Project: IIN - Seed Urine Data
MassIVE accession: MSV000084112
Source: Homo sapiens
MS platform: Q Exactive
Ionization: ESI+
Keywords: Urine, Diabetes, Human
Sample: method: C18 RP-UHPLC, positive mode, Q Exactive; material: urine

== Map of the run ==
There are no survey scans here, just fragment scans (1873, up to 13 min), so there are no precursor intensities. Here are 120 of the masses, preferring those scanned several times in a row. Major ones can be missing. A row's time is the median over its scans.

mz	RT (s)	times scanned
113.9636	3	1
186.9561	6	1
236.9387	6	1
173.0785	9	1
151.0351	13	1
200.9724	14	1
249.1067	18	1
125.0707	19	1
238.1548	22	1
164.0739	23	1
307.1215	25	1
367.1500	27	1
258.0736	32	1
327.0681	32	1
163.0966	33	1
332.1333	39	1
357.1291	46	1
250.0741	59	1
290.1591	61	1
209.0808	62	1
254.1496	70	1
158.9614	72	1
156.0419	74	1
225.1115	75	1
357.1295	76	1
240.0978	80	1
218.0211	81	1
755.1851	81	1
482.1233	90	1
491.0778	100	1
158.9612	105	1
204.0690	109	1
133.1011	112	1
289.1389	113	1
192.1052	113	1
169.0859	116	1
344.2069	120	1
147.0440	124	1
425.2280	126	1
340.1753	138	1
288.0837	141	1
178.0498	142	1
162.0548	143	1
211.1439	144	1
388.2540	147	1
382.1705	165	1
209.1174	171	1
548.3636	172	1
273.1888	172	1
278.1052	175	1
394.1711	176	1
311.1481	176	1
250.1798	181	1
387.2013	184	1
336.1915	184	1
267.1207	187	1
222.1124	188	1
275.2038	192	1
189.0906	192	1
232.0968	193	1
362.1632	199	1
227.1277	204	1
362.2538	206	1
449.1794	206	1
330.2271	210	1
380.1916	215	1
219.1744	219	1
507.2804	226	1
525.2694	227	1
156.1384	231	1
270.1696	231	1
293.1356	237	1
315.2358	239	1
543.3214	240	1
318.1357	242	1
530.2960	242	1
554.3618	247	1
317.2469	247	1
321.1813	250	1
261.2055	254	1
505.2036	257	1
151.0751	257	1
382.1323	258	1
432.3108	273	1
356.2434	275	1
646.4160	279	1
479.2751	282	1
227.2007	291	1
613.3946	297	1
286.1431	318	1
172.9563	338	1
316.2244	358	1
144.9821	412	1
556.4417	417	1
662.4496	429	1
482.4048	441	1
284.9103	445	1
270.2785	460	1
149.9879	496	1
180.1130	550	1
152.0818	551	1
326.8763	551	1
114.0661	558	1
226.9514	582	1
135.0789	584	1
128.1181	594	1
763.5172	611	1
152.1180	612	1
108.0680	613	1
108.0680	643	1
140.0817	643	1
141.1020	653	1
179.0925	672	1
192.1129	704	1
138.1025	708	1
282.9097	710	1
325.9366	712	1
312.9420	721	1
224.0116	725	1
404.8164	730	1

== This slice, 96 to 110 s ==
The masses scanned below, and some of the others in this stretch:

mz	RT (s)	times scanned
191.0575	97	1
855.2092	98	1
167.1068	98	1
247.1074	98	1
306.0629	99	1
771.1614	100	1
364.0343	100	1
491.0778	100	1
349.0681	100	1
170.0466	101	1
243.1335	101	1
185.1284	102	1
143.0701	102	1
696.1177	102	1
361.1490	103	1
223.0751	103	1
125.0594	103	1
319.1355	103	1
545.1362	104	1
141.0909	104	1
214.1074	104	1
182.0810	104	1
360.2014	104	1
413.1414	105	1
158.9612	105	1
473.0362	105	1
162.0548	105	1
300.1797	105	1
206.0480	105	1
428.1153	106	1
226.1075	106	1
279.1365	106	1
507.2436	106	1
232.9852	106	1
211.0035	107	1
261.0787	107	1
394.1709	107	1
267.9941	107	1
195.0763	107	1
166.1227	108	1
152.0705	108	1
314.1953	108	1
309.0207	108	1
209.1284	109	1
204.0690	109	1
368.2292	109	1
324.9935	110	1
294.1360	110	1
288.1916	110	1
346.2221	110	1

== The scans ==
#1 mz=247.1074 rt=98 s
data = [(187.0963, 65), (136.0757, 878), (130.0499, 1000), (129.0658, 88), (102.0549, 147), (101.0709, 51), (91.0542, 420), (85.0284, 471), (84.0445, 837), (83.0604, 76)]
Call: C13H16N2O4, seen as [M+H-H2O]+; assigned to Phenylacetylglutamine, NC(=O)CCC(NC(=O)Cc1ccccc1)C(=O)O. Likely class: Carboxylic acids and derivatives.
Ranked candidates: Phenylacetylglutamine, NC(=O)CCC(NC(=O)Cc1ccccc1)C(=O)O as [M+H-H2O]+: 0.90 | Antineoplaston A10, O=C1CCC(NC(=O)Cc2ccccc2)C(=O)N1 as [M+H]+: 0.07 | something else: 0.03
Fragment ions: 136.0757 = C8H10NO+ (piece *NC(=O)Cc1ccccc1) | 130.0499 = C5H8NO3+ (piece *C(CCC(N)=O)C(=O)O) | 129.0658 = C5H9N2O2+ | 102.0549 = C4H8NO2+ | 101.0709 = C4H9N2O+ | 91.0542 = C7H7+ benzyl/tropylium | 85.0284 = C4H5O2+ | 84.0445 = C4H6NO+ | 83.0604 = C4H7N2+

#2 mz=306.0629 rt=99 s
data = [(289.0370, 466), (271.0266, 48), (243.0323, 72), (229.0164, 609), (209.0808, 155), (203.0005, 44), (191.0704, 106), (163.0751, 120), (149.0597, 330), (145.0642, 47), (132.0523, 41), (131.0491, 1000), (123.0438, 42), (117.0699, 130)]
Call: Ion formula probably C11H16NO7S+.
Ranked candidates for C11H12O7S [M+NH4]+: O=C1CCC(Cc2ccc(O)c(OS(=O)(=O)O)c2)O1: 0.16 | O=C1CCC(Cc2ccc(OS(=O)(=O)O)c(O)c2)O1: 0.04 | something else: 0.80
Fragment ions: 289.0370 = C11H13O7S+ | 271.0266 = C11H11O6S+ | 243.0323 = C10H11O5S+ | 229.0164 = C9H9O5S+ | 209.0808 = C11H13O4+ | 203.0005 = C7H7O5S+ | 163.0751 = C10H11O2+ | 149.0597 = C9H9O2+ | 145.0642 = C10H9O+ | 131.0491 = C9H7O+ | 123.0438 = C7H7O2+ | 117.0699 = C9H9+

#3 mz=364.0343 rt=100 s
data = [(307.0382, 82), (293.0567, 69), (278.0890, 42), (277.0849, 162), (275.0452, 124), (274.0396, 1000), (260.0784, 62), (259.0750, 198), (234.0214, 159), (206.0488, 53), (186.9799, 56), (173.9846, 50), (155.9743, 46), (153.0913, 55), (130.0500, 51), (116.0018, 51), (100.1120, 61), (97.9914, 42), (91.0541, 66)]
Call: By mass alone: 153.0913 C9H13O2+, 130.0500 C5H8NO3+, 100.1120 C6H14N+, 91.0541 C7H7+.

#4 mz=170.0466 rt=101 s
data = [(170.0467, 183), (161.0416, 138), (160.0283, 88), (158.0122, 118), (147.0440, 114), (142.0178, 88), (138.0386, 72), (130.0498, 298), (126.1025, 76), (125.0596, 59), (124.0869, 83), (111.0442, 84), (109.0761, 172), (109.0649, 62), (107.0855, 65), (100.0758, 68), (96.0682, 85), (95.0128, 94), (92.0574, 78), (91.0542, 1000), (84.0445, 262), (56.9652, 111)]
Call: By mass alone: 130.0498 C5H8NO3+, 111.0442 C6H7O2+, 109.0761 C6H9N2+, 95.0128 C5H3O2+, 91.0542 C7H7+, 84.0445 C4H6NO+.

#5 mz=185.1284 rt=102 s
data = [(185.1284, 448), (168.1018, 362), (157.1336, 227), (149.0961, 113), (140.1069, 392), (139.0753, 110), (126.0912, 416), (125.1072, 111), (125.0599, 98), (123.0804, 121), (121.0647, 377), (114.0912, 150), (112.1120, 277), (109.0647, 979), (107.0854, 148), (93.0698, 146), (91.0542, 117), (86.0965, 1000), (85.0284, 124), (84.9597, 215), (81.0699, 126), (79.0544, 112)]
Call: Likely formula C9H16N2O2 ([M+H]+, ion C9H17N2O2+).
Fragment ions: 185.1284 = C9H17N2O2+ (precursor) | 168.1018 = C9H14NO2+ | 157.1336 = C8H17N2O+ | 140.1069 = C8H14NO+ | 139.0753 = C8H11O2+ | 126.0912 = C7H12NO+ | 125.1072 = C7H13N2+ | 125.0599 = C7H9O2+ | 123.0804 = C8H11O+ | 121.0647 = C8H9O+ | 114.0912 = C6H12NO+ | 112.1120 = C7H14N+ | 109.0647 = C7H9O+ | 107.0854 = C8H11+ | 93.0698 = C7H9+ | 91.0542 = C7H7+ | 86.0965 = C5H12N+ | 85.0284 = C4H5O2+ | 81.0699 = C6H9+ | 79.0544 = C6H7+

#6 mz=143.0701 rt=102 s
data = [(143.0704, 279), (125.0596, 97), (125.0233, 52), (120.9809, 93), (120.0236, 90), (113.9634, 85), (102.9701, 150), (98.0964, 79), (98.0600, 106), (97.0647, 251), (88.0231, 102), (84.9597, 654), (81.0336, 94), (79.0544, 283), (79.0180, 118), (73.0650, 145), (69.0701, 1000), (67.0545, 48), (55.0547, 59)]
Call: Ion formula C7H11O3+; adduct and structure open.
Ranked candidates for C7H12O4 [M+H-H2O]+: pimelic acid, O=C(O)CCCCCC(=O)O: 0.33 | something else: 0.67
Fragment ions: 143.0704 = C7H11O3+ (precursor) | 125.0596 = C7H9O2+ | 97.0647 = C6H9O+ | 81.0336 = C5H5O+ | 79.0544 = C6H7+ | 79.0180 = C5H3O+ | 73.0650 = C4H9O+ | 69.0701 = C5H9+ | 67.0545 = C5H7+ | 55.0547 = C4H7+

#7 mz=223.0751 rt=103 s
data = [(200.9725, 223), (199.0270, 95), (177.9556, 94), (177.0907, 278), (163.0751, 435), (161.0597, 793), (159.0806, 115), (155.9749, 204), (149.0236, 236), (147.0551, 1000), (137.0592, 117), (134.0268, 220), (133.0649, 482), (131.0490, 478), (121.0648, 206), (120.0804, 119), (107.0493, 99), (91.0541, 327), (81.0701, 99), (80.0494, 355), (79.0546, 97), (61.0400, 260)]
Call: Ion formula probably C7H15N2O4S+. A better scan would help confirm this.

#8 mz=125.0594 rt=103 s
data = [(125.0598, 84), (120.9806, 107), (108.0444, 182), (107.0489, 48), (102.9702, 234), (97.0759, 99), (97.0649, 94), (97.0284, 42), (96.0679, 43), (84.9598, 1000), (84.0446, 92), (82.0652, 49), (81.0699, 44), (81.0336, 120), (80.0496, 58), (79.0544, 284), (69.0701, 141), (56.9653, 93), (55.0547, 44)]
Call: Ion formula C7H9O2+; adduct and structure open. Another ion of the same compound would help confirm this. Much of the strong signal is not assigned to this ion.

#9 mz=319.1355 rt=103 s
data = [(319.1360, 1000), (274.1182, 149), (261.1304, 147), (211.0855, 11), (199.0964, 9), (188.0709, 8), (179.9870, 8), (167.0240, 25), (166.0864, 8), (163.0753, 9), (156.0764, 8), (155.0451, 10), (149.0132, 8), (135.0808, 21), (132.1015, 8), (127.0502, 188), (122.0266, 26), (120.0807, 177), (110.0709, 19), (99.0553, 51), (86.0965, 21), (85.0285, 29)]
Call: By mass alone: 135.0808 C9H11O+, 110.0709 C5H8N3+, 99.0553 C4H7N2O+, 86.0965 C5H12N+, 85.0285 C4H5O2+.

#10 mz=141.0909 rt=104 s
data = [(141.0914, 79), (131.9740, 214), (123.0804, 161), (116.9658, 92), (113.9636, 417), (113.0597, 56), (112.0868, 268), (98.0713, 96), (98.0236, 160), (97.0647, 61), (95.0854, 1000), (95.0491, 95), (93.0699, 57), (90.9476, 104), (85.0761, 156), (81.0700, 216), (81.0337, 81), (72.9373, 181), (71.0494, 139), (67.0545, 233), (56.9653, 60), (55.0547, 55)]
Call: Ion formula C8H13O2+; adduct and structure open.
Ranked candidates for C8H12O2 [M+H]+: 4-ethenyl-4-methyloxan-2-one, C=CC1(C)CCOC(=O)C1: 0.12 | 4-propylideneoxan-2-one, CCC=C1CCOC(=O)C1: 0.05 | 1-methyl-6-oxabicyclo[3.2.1]octan-7-one, CC12CCCC(C1)OC2=O: 0.04 | something else: 0.79
Fragment ions: 141.0914 = C8H13O2+ (precursor) | 123.0804 = C8H11O+ | 113.0597 = C6H9O2+ | 97.0647 = C6H9O+ | 95.0854 = C7H11+ | 95.0491 = C6H7O+ | 93.0699 = C7H9+ | 81.0700 = C6H9+ | 81.0337 = C5H5O+ | 71.0494 = C4H7O+ | 67.0545 = C5H7+ | 55.0547 = C4H7+

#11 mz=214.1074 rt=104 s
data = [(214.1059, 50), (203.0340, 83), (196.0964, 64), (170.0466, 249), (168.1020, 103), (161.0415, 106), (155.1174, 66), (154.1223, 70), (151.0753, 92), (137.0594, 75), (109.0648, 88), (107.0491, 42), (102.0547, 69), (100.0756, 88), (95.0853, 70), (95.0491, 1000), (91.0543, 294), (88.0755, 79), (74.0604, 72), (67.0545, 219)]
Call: Likely 2-[[(2E,4E)-hexa-2,4-dienoyl]amino]-3-hydroxybutanoic acid, CC=CC=CC(=O)NC(C(=O)O)C(C)O (C10H15NO4, [M+H]+).
Ranked candidates for C10H15NO4 [M+H]+: 2-[[(2E,4E)-hexa-2,4-dienoyl]amino]-3-hydroxybutanoic acid, CC=CC=CC(=O)NC(C(=O)O)C(C)O: 0.72 | 2-(hexa-2,4-dienoylamino)-4-hydroxybutanoic acid, CC=CC=CC(=O)NC(CCO)C(=O)O: 0.06 | something else: 0.22
Fragment ions: 214.1059 = C10H16NO4+ (precursor) | 196.0964 = C10H14NO3+ | 168.1020 = C9H14NO2+ | 151.0753 = C9H11O2+ | 137.0594 = C8H9O2+ | 109.0648 = C7H9O+ | 107.0491 = C7H7O+ | 102.0547 = C4H8NO2+ | 100.0756 = C5H10NO+ | 95.0853 = C7H11+ | 95.0491 = C6H7O+ (piece *C(=O)C=CC=CC) | 91.0543 = C7H7+ | 88.0755 = C4H10NO+ | 74.0604 = C3H8NO+ | 67.0545 = C5H7+ (piece *C=CC=CC)

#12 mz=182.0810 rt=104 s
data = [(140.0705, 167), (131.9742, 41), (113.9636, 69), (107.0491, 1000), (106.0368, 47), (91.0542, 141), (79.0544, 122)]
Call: Likely formula C9H11NO3 ([M+H]+, ion C9H12NO3+).
Fragment ions: 140.0705 = C7H10NO2+ | 107.0491 = C7H7O+ | 91.0542 = C7H7+ | 79.0544 = C6H7+

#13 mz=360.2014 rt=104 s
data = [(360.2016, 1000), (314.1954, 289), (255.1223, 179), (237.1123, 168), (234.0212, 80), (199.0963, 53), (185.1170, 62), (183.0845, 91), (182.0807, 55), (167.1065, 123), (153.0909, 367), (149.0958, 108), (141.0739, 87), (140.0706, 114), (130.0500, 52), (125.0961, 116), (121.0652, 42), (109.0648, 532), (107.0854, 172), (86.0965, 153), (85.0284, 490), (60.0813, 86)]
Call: Tentatively the lipid CAR 10:2;O3 (C17H29NO7, [M+H]+).
Fragment ions: 360.2016 = C17H30NO7+ (precursor) | 314.1954 = C16H28NO5+ | 255.1223 = C13H19O5+ | 199.0963 = C10H15O4+ | 185.1170 = C10H17O3+ | 182.0807 = C9H12NO3+ | 167.1065 = C10H15O2+ | 153.0909 = C9H13O2+ | 149.0958 = C10H13O+ | 140.0706 = C7H10NO2+ | 130.0500 = C5H8NO3+ | 125.0961 = C8H13O+ | 121.0652 = C8H9O+ | 109.0648 = C7H9O+ | 107.0854 = C8H11+ | 86.0965 = C5H12N+ | 85.0284 = C4H5O2+ | 60.0813 = C3H10N+

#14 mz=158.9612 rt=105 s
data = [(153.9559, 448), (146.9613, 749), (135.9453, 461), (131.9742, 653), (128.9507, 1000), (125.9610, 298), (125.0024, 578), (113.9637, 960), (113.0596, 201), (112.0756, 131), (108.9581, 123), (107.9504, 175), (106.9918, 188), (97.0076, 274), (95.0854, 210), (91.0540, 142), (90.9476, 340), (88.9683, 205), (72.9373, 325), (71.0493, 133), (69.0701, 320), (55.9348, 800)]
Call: Likely iron adduct ion: FeC3H5NO3+.

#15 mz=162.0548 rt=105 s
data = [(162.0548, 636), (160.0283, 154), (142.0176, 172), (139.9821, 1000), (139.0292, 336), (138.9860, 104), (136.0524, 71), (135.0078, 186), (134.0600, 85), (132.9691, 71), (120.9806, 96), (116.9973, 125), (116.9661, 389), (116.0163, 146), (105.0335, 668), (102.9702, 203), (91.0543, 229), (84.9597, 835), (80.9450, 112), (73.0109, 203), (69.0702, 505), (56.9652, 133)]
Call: Ion formula probably C9H8NO2+. Much of the strong signal is not assigned to this ion.

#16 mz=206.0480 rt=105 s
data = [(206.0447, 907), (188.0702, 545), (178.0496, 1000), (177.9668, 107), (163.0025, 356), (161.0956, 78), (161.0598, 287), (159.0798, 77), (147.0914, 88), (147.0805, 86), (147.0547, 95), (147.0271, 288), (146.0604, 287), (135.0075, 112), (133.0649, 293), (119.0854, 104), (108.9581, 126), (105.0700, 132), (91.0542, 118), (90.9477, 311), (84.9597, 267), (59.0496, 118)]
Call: By mass alone: 91.0542 C7H7+, 59.0496 C3H7O+.

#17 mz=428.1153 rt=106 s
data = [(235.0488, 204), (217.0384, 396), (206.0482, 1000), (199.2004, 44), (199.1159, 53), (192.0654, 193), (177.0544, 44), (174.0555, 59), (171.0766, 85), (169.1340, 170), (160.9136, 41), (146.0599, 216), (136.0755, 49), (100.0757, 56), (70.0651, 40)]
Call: By mass alone: 171.0766 C7H11N2O3+, 169.1340 C9H17N2O+, 100.0757 C5H10NO+.

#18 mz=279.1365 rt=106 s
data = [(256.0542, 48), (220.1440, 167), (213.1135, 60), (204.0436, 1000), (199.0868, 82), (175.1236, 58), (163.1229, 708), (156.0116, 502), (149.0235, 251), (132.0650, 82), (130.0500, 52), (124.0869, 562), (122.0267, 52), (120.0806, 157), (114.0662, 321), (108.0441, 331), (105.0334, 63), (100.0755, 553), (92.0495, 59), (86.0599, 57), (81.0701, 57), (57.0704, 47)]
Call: By mass alone: 163.1229 C10H15N2+, 132.0650 C5H10NO3+, 130.0500 C5H8NO3+, 124.0869 C6H10N3+, 120.0806 C8H10N+, 100.0755 C5H10NO+, 92.0495 C6H6N+, 86.0599 C4H8NO+, 81.0701 C6H9+.

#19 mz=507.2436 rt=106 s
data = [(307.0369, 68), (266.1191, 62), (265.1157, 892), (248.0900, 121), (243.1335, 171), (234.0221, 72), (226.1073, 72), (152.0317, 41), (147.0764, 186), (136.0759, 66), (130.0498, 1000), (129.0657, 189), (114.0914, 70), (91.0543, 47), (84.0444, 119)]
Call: Ion formula probably C22H36N4NaO8+. A better scan would help confirm this.
Fragment ions: 265.1157 = C11H18N2NaO4+ | 248.0900 = C11H15NNaO4+ | 243.1335 = C11H19N2O4+ | 234.0221 = C5H9NNaO8+ | 226.1073 = C11H16NO4+ | 152.0317 = C5H7NNaO3+ | 147.0764 = C5H11N2O3+ | 136.0759 = C8H10NO+ | 130.0498 = C5H8NO3+ | 129.0657 = C5H9N2O2+ | 114.0914 = C6H12NO+ | 91.0543 = C7H7+ | 84.0444 = C4H6NO+

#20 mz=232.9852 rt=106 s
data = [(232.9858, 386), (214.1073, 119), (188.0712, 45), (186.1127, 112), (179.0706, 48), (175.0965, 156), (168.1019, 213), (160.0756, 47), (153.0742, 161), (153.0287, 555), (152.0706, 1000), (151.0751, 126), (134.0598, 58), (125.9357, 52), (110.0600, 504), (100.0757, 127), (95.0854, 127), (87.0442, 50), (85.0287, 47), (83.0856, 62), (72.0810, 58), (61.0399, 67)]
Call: Precursor loses SO3 to 153.0287.

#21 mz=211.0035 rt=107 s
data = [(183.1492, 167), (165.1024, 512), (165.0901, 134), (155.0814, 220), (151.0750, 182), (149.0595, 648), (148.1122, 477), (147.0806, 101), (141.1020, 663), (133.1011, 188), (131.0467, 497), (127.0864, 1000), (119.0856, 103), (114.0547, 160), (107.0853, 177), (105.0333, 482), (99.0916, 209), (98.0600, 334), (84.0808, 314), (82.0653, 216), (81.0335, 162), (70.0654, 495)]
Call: Precursor loses SO3 to 131.0467.

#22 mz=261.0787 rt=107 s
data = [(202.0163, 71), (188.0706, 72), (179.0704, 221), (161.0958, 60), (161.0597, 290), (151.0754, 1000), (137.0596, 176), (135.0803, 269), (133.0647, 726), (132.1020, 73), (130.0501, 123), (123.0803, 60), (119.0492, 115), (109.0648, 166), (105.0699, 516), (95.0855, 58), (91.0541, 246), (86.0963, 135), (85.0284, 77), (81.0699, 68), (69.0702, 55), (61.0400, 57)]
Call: By mass alone: 135.0803 C9H11O+, 123.0803 C8H11O+, 109.0648 C7H9O+, 105.0699 C8H9+, 95.0855 C7H11+, 91.0541 C7H7+, 85.0284 C4H5O2+, 81.0699 C6H9+, 69.0702 C5H9+.

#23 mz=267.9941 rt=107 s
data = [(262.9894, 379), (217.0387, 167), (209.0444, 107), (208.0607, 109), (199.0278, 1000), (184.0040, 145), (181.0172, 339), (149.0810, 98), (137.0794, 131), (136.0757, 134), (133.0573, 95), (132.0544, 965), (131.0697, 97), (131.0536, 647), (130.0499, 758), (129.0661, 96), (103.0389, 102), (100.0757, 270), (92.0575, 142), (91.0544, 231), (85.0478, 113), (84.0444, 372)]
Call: Unassigned.

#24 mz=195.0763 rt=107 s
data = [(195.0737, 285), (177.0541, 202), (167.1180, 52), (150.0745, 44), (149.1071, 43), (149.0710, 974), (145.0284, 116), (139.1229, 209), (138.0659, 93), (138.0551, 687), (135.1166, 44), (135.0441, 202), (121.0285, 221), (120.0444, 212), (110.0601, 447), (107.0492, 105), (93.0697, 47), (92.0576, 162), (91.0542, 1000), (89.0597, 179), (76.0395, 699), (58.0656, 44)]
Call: [M+H]+ of C9H10N2O3; a weak lead is 2-pyridylacetylglycine, O=C(O)CNC(=O)Cc1ccccn1 or something close to it.
Ranked candidates for C9H10N2O3 [M+H]+: 2-pyridylacetylglycine, O=C(O)CNC(=O)Cc1ccccn1: 0.41 | something else: 0.59
Fragment ions: 149.0710 = C8H9N2O+ | 138.0551 = C7H8NO2+ | 135.0441 = C8H7O2+ | 121.0285 = C7H5O2+ | 120.0444 = C7H6NO+ | 110.0601 = C6H8NO+ | 107.0492 = C7H7O+ | 93.0697 = C7H9+ | 91.0542 = C7H7+ | 76.0395 = C2H6NO2+ | 58.0656 = C3H8N+

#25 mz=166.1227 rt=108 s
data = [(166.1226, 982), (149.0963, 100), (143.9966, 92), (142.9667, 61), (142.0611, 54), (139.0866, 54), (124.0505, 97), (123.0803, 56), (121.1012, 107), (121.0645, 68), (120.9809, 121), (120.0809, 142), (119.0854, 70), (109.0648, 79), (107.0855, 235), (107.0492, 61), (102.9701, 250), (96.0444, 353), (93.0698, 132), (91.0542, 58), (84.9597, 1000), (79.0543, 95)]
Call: Ion formula probably C10H16NO+.

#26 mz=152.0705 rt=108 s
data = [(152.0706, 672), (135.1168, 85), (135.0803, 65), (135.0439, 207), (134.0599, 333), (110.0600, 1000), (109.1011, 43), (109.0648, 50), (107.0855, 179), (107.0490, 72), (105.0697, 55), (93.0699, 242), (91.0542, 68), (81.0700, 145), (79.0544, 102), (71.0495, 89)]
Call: Ion formula C8H10NO2+; adduct and structure open.
Fragment ions: 152.0706 = C8H10NO2+ (precursor) | 135.0439 = C8H7O2+ | 134.0599 = C8H8NO+ | 110.0600 = C6H8NO+ | 109.0648 = C7H9O+ | 107.0490 = C7H7O+ | 93.0699 = C7H9+ | 91.0542 = C7H7+ | 81.0700 = C6H9+ | 79.0544 = C6H7+ | 71.0495 = C4H7O+

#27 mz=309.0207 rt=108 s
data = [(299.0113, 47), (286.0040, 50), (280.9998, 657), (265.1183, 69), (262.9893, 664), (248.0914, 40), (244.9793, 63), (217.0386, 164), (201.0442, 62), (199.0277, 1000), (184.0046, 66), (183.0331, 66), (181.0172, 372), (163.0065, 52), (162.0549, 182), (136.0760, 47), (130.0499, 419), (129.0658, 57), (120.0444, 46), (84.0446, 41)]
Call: Likely calcium adduct ion: CaC11H13N2O4S+.

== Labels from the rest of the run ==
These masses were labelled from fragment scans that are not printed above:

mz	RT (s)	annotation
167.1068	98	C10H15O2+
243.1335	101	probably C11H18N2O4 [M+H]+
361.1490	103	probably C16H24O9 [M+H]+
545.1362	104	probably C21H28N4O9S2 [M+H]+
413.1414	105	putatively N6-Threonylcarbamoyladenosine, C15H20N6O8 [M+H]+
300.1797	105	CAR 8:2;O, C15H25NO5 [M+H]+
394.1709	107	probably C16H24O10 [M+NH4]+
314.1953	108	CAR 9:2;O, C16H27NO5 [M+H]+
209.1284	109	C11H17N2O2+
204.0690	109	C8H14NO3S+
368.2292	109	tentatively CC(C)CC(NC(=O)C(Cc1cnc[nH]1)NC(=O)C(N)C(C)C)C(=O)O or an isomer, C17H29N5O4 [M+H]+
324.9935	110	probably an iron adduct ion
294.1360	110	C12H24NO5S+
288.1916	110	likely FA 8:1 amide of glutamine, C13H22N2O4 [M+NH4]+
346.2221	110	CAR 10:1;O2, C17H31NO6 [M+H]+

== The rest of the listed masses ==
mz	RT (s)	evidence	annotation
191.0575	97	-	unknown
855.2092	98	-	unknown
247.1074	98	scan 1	Phenylacetylglutamine, C13H16N2O4 [M+H-H2O]+
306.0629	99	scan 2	tentatively C11H16NO7S+
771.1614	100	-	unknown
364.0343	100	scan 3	unknown
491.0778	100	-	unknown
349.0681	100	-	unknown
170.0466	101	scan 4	unknown
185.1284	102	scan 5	probably C9H16N2O2 [M+H]+
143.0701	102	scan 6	C7H11O3+
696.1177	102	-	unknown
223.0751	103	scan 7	tentatively C7H15N2O4S+
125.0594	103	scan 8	probably C7H9O2+ (the spectrum may be mixed)
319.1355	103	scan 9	unknown
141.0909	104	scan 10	C8H13O2+
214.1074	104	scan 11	likely 2-[[(2E,4E)-hexa-2,4-dienoyl]amino]-3-hydroxybutanoic acid, C10H15NO4 [M+H]+
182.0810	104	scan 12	probably C9H11NO3 [M+H]+
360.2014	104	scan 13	tentatively CAR 10:2;O3, C17H29NO7 [M+H]+
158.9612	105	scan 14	probably an iron adduct ion
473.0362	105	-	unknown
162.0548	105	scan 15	tentatively C9H8NO2+ (the spectrum may be mixed)
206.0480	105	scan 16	unknown
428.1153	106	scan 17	unknown
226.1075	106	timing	probably [M+H-NH3]+ of the molecule that gives 243.1335 (C11H18N2O4)
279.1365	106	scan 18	unknown
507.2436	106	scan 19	tentatively C22H36N4NaO8+
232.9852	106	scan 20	unknown
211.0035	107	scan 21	unknown
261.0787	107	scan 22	unknown
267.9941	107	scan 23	unknown
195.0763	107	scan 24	tentatively 2-pyridylacetylglycine or an isomer, C9H10N2O3 [M+H]+
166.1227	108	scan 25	tentatively C10H16NO+
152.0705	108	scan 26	C8H10NO2+
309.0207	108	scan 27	probably a calcium adduct ion

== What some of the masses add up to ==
- At 101 s, 2 masses probably come from one molecule, C11H18N2O4: 243.1335 [M+H]+ and 226.1075 [M+H-NH3]+.